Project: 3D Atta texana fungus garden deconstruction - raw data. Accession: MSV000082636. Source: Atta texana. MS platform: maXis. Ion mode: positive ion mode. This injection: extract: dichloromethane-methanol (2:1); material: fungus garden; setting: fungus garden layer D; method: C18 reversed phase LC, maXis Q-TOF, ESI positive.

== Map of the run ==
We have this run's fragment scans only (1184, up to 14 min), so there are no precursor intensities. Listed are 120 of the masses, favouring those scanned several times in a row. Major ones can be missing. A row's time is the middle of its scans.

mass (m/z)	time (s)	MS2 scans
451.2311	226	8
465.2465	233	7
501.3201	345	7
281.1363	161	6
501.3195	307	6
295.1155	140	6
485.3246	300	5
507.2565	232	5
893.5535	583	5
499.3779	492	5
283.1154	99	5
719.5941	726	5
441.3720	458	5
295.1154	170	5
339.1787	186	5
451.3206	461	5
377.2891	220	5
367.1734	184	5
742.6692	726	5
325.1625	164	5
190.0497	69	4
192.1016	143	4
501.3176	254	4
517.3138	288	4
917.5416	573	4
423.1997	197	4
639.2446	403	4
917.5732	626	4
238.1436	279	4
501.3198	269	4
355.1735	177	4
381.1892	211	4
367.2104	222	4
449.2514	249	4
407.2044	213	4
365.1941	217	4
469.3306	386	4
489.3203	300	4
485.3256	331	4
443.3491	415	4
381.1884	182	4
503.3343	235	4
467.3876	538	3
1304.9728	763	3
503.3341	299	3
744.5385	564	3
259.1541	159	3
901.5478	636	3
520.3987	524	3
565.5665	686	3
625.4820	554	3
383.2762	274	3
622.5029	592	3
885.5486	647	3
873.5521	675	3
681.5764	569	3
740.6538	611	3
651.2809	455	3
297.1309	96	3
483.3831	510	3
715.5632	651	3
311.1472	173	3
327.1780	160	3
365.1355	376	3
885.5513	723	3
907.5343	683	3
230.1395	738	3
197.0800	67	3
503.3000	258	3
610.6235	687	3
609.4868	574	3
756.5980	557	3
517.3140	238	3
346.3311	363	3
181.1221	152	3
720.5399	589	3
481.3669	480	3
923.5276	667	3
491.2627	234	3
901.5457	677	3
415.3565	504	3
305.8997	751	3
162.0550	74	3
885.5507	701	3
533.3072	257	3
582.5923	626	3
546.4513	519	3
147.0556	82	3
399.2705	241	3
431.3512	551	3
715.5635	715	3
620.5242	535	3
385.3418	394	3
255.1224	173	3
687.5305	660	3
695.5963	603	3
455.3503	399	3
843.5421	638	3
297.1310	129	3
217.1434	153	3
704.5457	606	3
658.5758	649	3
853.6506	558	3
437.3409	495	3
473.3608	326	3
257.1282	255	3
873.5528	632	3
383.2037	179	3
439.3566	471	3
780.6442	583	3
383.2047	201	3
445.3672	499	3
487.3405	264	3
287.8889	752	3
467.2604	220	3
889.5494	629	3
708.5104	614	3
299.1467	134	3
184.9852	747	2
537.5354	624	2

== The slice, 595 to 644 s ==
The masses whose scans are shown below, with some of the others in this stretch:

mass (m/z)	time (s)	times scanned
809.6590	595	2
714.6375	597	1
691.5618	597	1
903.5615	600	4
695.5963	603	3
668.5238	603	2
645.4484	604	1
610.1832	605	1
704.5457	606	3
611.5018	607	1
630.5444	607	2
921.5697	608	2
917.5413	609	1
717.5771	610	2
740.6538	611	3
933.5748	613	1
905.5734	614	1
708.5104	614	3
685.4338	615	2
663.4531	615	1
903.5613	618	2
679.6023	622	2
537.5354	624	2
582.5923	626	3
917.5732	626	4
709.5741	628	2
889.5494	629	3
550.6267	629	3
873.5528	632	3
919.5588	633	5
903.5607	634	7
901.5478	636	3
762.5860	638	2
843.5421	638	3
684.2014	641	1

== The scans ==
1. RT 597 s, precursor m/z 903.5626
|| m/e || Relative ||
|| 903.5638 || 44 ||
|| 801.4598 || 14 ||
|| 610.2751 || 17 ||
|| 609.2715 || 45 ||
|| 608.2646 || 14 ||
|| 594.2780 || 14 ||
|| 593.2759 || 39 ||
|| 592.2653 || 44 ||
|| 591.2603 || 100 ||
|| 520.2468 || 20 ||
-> Ion C55H75N4O7+, likely [M+H]+ of C55H74N4O7; structure open. Estimated probability 0.87.

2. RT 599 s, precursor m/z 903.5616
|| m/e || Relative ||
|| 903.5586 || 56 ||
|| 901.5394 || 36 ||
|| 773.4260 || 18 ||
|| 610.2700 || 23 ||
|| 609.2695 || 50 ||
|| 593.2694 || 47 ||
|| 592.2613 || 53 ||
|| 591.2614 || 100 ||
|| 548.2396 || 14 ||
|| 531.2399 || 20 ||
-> Ion formula probably C55H75N4O7+. This scan alone may not settle the call. Estimated probability 0.77.

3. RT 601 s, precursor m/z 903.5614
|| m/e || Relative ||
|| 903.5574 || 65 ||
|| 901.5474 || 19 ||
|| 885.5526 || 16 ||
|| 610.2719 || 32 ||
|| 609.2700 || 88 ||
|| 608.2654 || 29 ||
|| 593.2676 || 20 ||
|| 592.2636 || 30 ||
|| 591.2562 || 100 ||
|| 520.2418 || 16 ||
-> Losses from the precursor: H2O to 885.5526. Ion C55H75N4O7+, likely [M+H]+ of C55H74N4O7; structure open.

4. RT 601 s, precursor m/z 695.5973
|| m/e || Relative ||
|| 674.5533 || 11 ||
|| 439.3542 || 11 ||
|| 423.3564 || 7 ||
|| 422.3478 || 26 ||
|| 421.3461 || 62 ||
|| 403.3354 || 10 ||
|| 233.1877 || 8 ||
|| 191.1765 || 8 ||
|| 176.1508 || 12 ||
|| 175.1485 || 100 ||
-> Composition C46H79O4+; not identified further. This scan alone may not settle the call. Estimated probability 0.95.

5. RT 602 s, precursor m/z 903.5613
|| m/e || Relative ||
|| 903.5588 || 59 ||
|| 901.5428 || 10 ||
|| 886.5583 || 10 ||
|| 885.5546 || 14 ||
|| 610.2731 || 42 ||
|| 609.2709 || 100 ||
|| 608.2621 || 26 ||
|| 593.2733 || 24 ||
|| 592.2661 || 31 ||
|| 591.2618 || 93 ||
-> Losses from the precursor: H2O to 885.5546. Ion C55H75N4O7+, likely [M+H]+ of C55H74N4O7; structure open. Estimated probability 0.86. Likely class: Tetrapyrroles and derivatives.

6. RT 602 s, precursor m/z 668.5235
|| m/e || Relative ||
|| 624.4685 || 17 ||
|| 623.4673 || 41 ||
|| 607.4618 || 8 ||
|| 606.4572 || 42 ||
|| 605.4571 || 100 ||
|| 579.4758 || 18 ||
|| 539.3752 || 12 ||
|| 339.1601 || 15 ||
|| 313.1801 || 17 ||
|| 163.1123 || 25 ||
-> Losses from the precursor: C2H7N to 623.4673. Fragments with one fitting formula: 163.1123 C11H15O+. No formula scored well. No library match.

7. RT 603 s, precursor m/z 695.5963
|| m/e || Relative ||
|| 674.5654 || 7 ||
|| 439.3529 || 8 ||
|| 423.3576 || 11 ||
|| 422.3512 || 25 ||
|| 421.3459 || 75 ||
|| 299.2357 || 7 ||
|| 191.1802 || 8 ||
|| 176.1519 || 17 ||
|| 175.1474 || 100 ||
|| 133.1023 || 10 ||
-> Ion formula probably C46H79O4+. Estimated probability 0.81.

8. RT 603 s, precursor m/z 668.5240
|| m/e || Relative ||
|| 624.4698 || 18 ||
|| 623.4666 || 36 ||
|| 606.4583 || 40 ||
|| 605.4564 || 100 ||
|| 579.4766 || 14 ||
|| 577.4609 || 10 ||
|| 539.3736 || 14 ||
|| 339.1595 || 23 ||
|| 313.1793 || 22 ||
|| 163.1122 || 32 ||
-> Losses from the precursor: C2H7N to 623.4666. Fragments with one fitting formula: 163.1122 C11H15O+. Ranked ion formulas (unconfirmed): C35H75NO8P+, score 0.09. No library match.

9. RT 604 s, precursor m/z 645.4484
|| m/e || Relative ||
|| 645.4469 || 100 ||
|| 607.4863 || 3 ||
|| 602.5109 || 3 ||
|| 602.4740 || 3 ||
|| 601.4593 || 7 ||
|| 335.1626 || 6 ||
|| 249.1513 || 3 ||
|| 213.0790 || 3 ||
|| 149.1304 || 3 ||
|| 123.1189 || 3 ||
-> Losses from the precursor: CO2 to 601.4593. Ion formula probably C40H62NaO5+. Another ion of the same compound would help confirm this.

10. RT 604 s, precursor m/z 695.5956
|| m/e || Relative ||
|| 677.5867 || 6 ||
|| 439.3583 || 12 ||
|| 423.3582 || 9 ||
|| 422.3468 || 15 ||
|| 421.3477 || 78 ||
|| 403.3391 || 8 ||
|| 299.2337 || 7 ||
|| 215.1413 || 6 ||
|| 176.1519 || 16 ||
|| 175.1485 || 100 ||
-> Ion formula probably C46H79O4+. Estimated probability 0.81.

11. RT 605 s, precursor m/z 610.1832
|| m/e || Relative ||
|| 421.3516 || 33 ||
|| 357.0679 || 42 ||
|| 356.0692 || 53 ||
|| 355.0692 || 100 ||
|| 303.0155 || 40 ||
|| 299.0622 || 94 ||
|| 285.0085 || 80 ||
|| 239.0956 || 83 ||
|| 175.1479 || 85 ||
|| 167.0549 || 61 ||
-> Reads as siloxane background ion. This scan alone may not settle the call. Estimated probability 0.93.

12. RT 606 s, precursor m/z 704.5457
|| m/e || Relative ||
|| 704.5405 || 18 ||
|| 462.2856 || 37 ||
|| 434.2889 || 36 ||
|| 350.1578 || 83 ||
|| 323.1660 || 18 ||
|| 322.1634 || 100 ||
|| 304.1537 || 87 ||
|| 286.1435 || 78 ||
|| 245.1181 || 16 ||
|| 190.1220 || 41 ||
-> Ranked ion formulas (unconfirmed): C42H74NO7+, score 0.83. If right, neutral C42H73NO7, [M+H]+. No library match.

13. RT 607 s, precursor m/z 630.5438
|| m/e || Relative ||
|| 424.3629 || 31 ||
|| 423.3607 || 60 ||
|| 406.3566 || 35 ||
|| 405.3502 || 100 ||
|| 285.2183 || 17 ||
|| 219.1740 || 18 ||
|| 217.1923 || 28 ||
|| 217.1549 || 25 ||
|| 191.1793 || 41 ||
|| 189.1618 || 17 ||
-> Ion formula probably C40H72NO4+. This scan alone may not settle the call. Much of the strong signal is not assigned to this ion.

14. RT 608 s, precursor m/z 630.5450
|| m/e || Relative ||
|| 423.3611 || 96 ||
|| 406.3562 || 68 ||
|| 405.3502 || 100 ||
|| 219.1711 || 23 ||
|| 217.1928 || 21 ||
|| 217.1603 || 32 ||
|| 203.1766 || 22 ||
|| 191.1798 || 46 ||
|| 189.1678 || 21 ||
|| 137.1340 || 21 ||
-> Ion formula probably C40H72NO4+. This scan alone may not settle the call. Much of the strong signal is not assigned to this ion.

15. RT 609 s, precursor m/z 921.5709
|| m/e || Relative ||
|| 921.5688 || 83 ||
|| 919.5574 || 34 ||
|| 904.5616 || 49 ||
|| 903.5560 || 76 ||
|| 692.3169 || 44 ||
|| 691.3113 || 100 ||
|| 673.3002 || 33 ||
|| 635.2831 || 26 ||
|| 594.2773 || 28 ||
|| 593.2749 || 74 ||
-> Assigned ions: 635.2831 C37H39N4O6+, 593.2749 C35H37N4O5+. Ion formula probably C55H77N4O8+. Estimated probability 0.57.

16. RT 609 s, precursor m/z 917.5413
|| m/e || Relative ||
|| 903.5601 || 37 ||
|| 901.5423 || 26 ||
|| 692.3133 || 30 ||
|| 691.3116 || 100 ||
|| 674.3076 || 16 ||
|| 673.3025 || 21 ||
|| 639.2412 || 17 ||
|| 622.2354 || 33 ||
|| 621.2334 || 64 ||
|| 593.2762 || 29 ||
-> Ion C55H73N4O8+, likely [M+H]+ of C55H72N4O8; structure open. This scan alone may not settle the call. Estimated probability 0.73.

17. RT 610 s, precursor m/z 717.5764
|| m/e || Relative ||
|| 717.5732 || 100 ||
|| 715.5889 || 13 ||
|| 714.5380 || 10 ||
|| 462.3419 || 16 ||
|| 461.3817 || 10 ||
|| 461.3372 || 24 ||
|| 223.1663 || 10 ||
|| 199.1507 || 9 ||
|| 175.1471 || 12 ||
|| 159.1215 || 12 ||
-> No formula scored well. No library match.

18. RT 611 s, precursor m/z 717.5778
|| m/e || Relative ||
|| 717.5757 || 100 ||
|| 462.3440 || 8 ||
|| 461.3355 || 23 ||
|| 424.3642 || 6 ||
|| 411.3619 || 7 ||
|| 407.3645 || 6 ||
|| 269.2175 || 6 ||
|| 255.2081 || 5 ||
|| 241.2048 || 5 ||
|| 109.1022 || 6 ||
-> Composition C46H78NaO4+; not identified further. Another ion of the same compound would help confirm this.

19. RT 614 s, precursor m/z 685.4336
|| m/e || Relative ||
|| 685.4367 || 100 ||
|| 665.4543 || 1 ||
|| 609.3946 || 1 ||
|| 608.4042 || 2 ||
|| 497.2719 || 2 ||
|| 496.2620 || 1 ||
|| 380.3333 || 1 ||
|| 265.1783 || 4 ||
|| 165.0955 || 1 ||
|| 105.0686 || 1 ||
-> Ion formula probably C42H63NaO4P+. Another ion of the same compound would help confirm this.

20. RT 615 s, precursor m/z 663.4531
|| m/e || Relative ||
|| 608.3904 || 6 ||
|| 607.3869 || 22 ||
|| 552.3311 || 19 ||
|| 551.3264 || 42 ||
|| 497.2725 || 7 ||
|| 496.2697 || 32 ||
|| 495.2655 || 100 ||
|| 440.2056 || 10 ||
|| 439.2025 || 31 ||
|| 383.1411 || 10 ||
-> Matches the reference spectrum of Tris(2,4-di-tert-butylphenyl)phosphate. Formula C42H63O4P, ion [M+H]+, structure CC(C)(C)c1ccc(OP(=O)(Oc2ccc(C(C)(C)C)cc2C(C)(C)C)Oc2ccc(C(C)(C)C)cc2C(C)(C)C)c(C(C)(C)C)c1. No standard was run, so an isomer is possible.

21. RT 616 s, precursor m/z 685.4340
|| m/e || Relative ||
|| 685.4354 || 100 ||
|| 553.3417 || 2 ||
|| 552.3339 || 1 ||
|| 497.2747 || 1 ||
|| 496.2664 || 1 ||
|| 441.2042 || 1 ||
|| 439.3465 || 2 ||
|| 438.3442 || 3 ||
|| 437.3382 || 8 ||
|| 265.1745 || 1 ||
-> Elutes with scan 20, and together they fit one molecule, C42H63O4P, as [M+H]+ there and [M+Na]+ here. So this ion is probably C42H63NaO4P+.

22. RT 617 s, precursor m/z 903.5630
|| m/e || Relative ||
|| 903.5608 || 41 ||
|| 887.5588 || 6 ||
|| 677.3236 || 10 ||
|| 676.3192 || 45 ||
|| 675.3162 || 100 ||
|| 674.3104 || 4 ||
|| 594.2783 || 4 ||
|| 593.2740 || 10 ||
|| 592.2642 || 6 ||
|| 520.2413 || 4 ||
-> Ion formula probably C55H75N4O7+. This scan alone may not settle the call. Estimated probability 0.79.

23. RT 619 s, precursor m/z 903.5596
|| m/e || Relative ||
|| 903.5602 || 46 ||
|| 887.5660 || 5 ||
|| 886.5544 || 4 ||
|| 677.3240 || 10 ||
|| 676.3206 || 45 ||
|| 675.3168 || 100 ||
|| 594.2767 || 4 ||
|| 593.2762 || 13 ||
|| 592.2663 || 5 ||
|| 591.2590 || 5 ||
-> Ion formula probably C55H75N4O7+. This scan alone may not settle the call. Estimated probability 0.79.

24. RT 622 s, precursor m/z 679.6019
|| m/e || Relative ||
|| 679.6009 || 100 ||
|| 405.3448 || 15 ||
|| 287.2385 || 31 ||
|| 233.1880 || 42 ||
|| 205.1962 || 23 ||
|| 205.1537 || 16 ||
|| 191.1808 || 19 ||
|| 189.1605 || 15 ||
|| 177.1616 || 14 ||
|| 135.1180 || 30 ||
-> Ion formula probably C46H79O3+. This scan alone may not settle the call.

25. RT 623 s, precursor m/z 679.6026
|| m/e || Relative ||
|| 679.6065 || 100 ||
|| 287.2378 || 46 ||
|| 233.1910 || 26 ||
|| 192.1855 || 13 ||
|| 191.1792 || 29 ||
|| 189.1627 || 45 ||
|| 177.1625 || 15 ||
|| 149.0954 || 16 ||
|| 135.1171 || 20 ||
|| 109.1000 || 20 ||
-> Fragments with one fitting formula: 135.1171 C10H15+. No formula scored well. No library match.

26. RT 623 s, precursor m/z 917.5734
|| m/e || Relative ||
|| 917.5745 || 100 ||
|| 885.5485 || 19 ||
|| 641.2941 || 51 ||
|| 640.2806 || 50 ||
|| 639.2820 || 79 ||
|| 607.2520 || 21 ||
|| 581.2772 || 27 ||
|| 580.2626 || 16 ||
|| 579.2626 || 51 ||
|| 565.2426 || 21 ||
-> Losses from the precursor: CH4O to 885.5485. No formula scored well. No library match.

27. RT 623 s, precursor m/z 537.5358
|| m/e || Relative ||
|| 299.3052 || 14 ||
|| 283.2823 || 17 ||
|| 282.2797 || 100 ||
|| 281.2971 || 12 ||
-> [M+H]+ of C34H68N2O2; a weak lead is N-[2-(hexadecanoylamino)ethyl]hexadecanamide, CCCCCCCCCCCCCCCC(=O)NCCNC(=O)CCCCCCCCCCCCCCC or something close to it. Estimated probability 0.68.

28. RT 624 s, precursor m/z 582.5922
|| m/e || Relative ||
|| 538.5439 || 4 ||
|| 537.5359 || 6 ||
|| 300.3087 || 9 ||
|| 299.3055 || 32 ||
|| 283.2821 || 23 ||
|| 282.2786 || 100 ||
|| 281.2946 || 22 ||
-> Ion C36H76N3O2+, likely [M+NH4]+ of C36H72N2O2; structure open. Estimated probability 0.70.
Chance of each structure for C36H72N2O2 [M+NH4]+:
- N-[2-(hexadecanoylamino)ethyl]octadecanamide, CCCCCCCCCCCCCCCCCC(=O)NCCNC(=O)CCCCCCCCCCCCCCC 0.48
- not listed 0.52

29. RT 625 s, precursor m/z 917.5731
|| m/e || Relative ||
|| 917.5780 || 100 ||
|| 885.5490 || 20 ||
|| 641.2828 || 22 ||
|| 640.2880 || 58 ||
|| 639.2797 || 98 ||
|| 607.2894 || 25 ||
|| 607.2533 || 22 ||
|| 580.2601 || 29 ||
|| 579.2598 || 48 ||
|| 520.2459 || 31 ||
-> Losses from the precursor: CH4O to 885.5490. No formula scored well. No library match.

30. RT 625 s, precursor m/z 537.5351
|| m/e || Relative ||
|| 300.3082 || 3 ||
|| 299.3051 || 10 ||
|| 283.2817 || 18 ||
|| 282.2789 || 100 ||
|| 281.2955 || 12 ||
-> Fragment formulas: 282.2789 C18H36NO+, 281.2955 C18H37N2+. [M+H]+ of C34H68N2O2; a weak lead is N-[2-(hexadecanoylamino)ethyl]hexadecanamide, CCCCCCCCCCCCCCCC(=O)NCCNC(=O)CCCCCCCCCCCCCCC or something close to it. Estimated probability 0.68. Likely class: Fatty Acyls.

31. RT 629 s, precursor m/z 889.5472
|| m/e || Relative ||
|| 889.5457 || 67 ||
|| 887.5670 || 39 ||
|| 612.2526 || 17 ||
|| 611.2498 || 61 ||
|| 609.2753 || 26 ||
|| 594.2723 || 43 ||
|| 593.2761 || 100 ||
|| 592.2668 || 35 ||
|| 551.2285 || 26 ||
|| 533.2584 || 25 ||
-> Ion formula probably C54H73N4O7+. The call may need more than this one scan. Estimated probability 0.52.

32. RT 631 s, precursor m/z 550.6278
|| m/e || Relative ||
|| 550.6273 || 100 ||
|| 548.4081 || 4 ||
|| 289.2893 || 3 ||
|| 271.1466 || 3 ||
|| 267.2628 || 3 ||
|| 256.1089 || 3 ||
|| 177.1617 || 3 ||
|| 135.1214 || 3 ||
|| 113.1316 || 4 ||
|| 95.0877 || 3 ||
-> Ion formula probably C38H80N+.

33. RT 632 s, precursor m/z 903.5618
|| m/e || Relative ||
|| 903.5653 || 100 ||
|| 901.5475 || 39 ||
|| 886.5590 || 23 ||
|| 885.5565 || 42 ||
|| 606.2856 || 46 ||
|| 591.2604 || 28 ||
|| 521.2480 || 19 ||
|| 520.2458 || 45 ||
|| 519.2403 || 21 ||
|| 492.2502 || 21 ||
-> Ion C55H75N4O7+, likely [M+H]+ of C55H74N4O7; structure open. Estimated probability 0.82. Likely class: Tetrapyrroles and derivatives.

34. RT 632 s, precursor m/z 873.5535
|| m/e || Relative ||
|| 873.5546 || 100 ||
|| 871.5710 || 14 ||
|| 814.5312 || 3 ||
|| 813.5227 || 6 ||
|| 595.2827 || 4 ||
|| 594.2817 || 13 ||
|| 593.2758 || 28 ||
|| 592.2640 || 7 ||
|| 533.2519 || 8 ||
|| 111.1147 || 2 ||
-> Reads as siloxane background ion. This scan alone may not settle the call. Estimated probability 0.93.

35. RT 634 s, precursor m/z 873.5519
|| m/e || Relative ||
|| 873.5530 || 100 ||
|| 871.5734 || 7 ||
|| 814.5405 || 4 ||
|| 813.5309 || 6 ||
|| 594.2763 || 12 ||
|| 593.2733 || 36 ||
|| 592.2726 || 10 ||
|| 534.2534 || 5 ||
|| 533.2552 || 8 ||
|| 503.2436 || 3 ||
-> Reads as siloxane background ion. This scan alone may not settle the call. Estimated probability 0.93.

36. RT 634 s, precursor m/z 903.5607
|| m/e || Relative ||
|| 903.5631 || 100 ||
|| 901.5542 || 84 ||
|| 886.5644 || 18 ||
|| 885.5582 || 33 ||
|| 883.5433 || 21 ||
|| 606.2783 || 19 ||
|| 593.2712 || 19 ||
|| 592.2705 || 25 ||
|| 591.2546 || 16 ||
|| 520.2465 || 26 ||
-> Ion formula probably C55H75N4O7+. This scan alone may not settle the call.

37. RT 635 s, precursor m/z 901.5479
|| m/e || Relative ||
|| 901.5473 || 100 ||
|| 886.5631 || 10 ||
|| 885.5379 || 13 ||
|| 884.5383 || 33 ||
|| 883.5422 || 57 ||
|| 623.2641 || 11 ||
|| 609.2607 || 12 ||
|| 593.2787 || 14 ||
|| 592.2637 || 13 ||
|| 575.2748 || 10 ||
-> Ion formula probably C55H73N4O7+. This scan alone may not settle the call.

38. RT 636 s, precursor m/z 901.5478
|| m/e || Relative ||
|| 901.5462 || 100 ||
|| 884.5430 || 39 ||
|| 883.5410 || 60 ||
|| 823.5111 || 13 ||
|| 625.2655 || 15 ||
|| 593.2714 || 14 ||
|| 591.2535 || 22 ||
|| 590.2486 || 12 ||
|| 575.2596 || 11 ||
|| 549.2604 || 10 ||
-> Losses from the precursor: H2O to 883.5410. Ion formula probably C55H73N4O7+. This scan alone may not settle the call.

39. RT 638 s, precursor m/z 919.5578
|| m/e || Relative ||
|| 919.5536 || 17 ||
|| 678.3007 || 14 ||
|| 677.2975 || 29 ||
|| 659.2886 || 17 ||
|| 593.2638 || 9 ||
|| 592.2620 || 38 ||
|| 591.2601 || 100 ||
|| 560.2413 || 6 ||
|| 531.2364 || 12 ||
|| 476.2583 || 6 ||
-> Ion formula probably C55H75N4O8+. Another ion of the same compound would help confirm this. Estimated probability 0.60.

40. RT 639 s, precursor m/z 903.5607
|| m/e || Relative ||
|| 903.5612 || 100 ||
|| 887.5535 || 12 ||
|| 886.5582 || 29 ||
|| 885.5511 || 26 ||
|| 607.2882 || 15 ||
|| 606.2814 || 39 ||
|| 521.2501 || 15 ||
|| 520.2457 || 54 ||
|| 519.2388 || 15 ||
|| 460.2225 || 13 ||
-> Losses from the precursor: H2O to 885.5511. Ion C55H75N4O7+, likely [M+H]+ of C55H74N4O7; structure open. This scan alone may not settle the call. Estimated probability 0.76.

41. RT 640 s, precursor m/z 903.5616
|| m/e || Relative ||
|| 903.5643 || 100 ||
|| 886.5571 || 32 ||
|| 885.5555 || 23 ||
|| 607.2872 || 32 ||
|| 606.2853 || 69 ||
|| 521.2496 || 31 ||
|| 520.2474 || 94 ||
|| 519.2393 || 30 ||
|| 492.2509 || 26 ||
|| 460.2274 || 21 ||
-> Ion C55H75N4O7+, likely [M+H]+ of C55H74N4O7; structure open. This scan alone may not settle the call. Estimated probability 0.77.

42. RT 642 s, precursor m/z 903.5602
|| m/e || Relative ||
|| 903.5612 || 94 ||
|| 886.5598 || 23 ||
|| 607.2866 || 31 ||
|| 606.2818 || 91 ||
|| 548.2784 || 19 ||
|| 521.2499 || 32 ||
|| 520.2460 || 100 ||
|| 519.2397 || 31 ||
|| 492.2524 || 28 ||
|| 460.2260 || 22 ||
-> Ion C55H75N4O7+, likely [M+H]+ of C55H74N4O7; structure open. This scan alone may not settle the call. Estimated probability 0.76.

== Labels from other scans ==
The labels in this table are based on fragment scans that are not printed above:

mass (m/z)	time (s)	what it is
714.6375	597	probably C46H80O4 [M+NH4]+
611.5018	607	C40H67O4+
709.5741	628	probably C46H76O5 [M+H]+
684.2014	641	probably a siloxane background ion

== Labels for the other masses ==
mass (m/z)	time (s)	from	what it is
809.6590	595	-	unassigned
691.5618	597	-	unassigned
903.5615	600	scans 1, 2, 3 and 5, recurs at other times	probably C55H74N4O7 [M+H]+ (perhaps background, or a peak's tail)
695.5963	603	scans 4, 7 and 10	probably C46H79O4+
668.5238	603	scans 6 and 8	unassigned
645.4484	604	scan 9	tentatively C40H62NaO5+
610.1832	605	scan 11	probably a siloxane background ion
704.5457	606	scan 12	unassigned
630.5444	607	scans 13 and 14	tentatively C40H72NO4+ (the spectrum may be mixed)
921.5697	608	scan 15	tentatively C55H77N4O8+
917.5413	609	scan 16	probably C55H72N4O8 [M+H]+
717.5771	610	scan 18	probably C46H78NaO4+
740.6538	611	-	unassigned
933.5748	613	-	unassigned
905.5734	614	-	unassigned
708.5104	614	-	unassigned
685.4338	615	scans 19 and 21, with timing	probably [M+Na]+ of the molecule that gives 663.4531 (putatively Tris(2,4-di-tert-butylphenyl)phosphate), usually a lab contaminant
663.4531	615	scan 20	putatively Tris(2,4-di-tert-butylphenyl)phosphate, C42H63O4P [M+H]+, usually a lab contaminant
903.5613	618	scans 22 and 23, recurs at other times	tentatively C55H75N4O7+ (perhaps background, or a peak's tail)
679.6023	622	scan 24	tentatively C46H79O3+
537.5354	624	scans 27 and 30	tentatively N-[2-(hexadecanoylamino)ethyl]hexadecanamide or an isomer, C34H68N2O2 [M+H]+, usually a lab contaminant
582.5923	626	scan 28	probably C36H72N2O2 [M+NH4]+
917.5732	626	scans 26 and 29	unassigned
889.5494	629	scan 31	tentatively C54H73N4O7+
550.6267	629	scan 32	tentatively C38H80N+
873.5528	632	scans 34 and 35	probably a siloxane background ion
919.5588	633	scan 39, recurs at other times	tentatively C55H75N4O8+ (perhaps background, or a peak's tail)
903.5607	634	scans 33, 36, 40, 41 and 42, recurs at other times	probably C55H74N4O7 [M+H]+ (perhaps background, or a peak's tail)
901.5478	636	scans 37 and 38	tentatively C55H73N4O7+
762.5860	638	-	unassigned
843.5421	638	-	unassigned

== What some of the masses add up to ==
- At 615 s, 2 masses probably come from one molecule, putatively Tris(2,4-di-tert-butylphenyl)phosphate (C42H63O4P), usually a lab contaminant: 663.4531 [M+H]+ and 685.4338 [M+Na]+.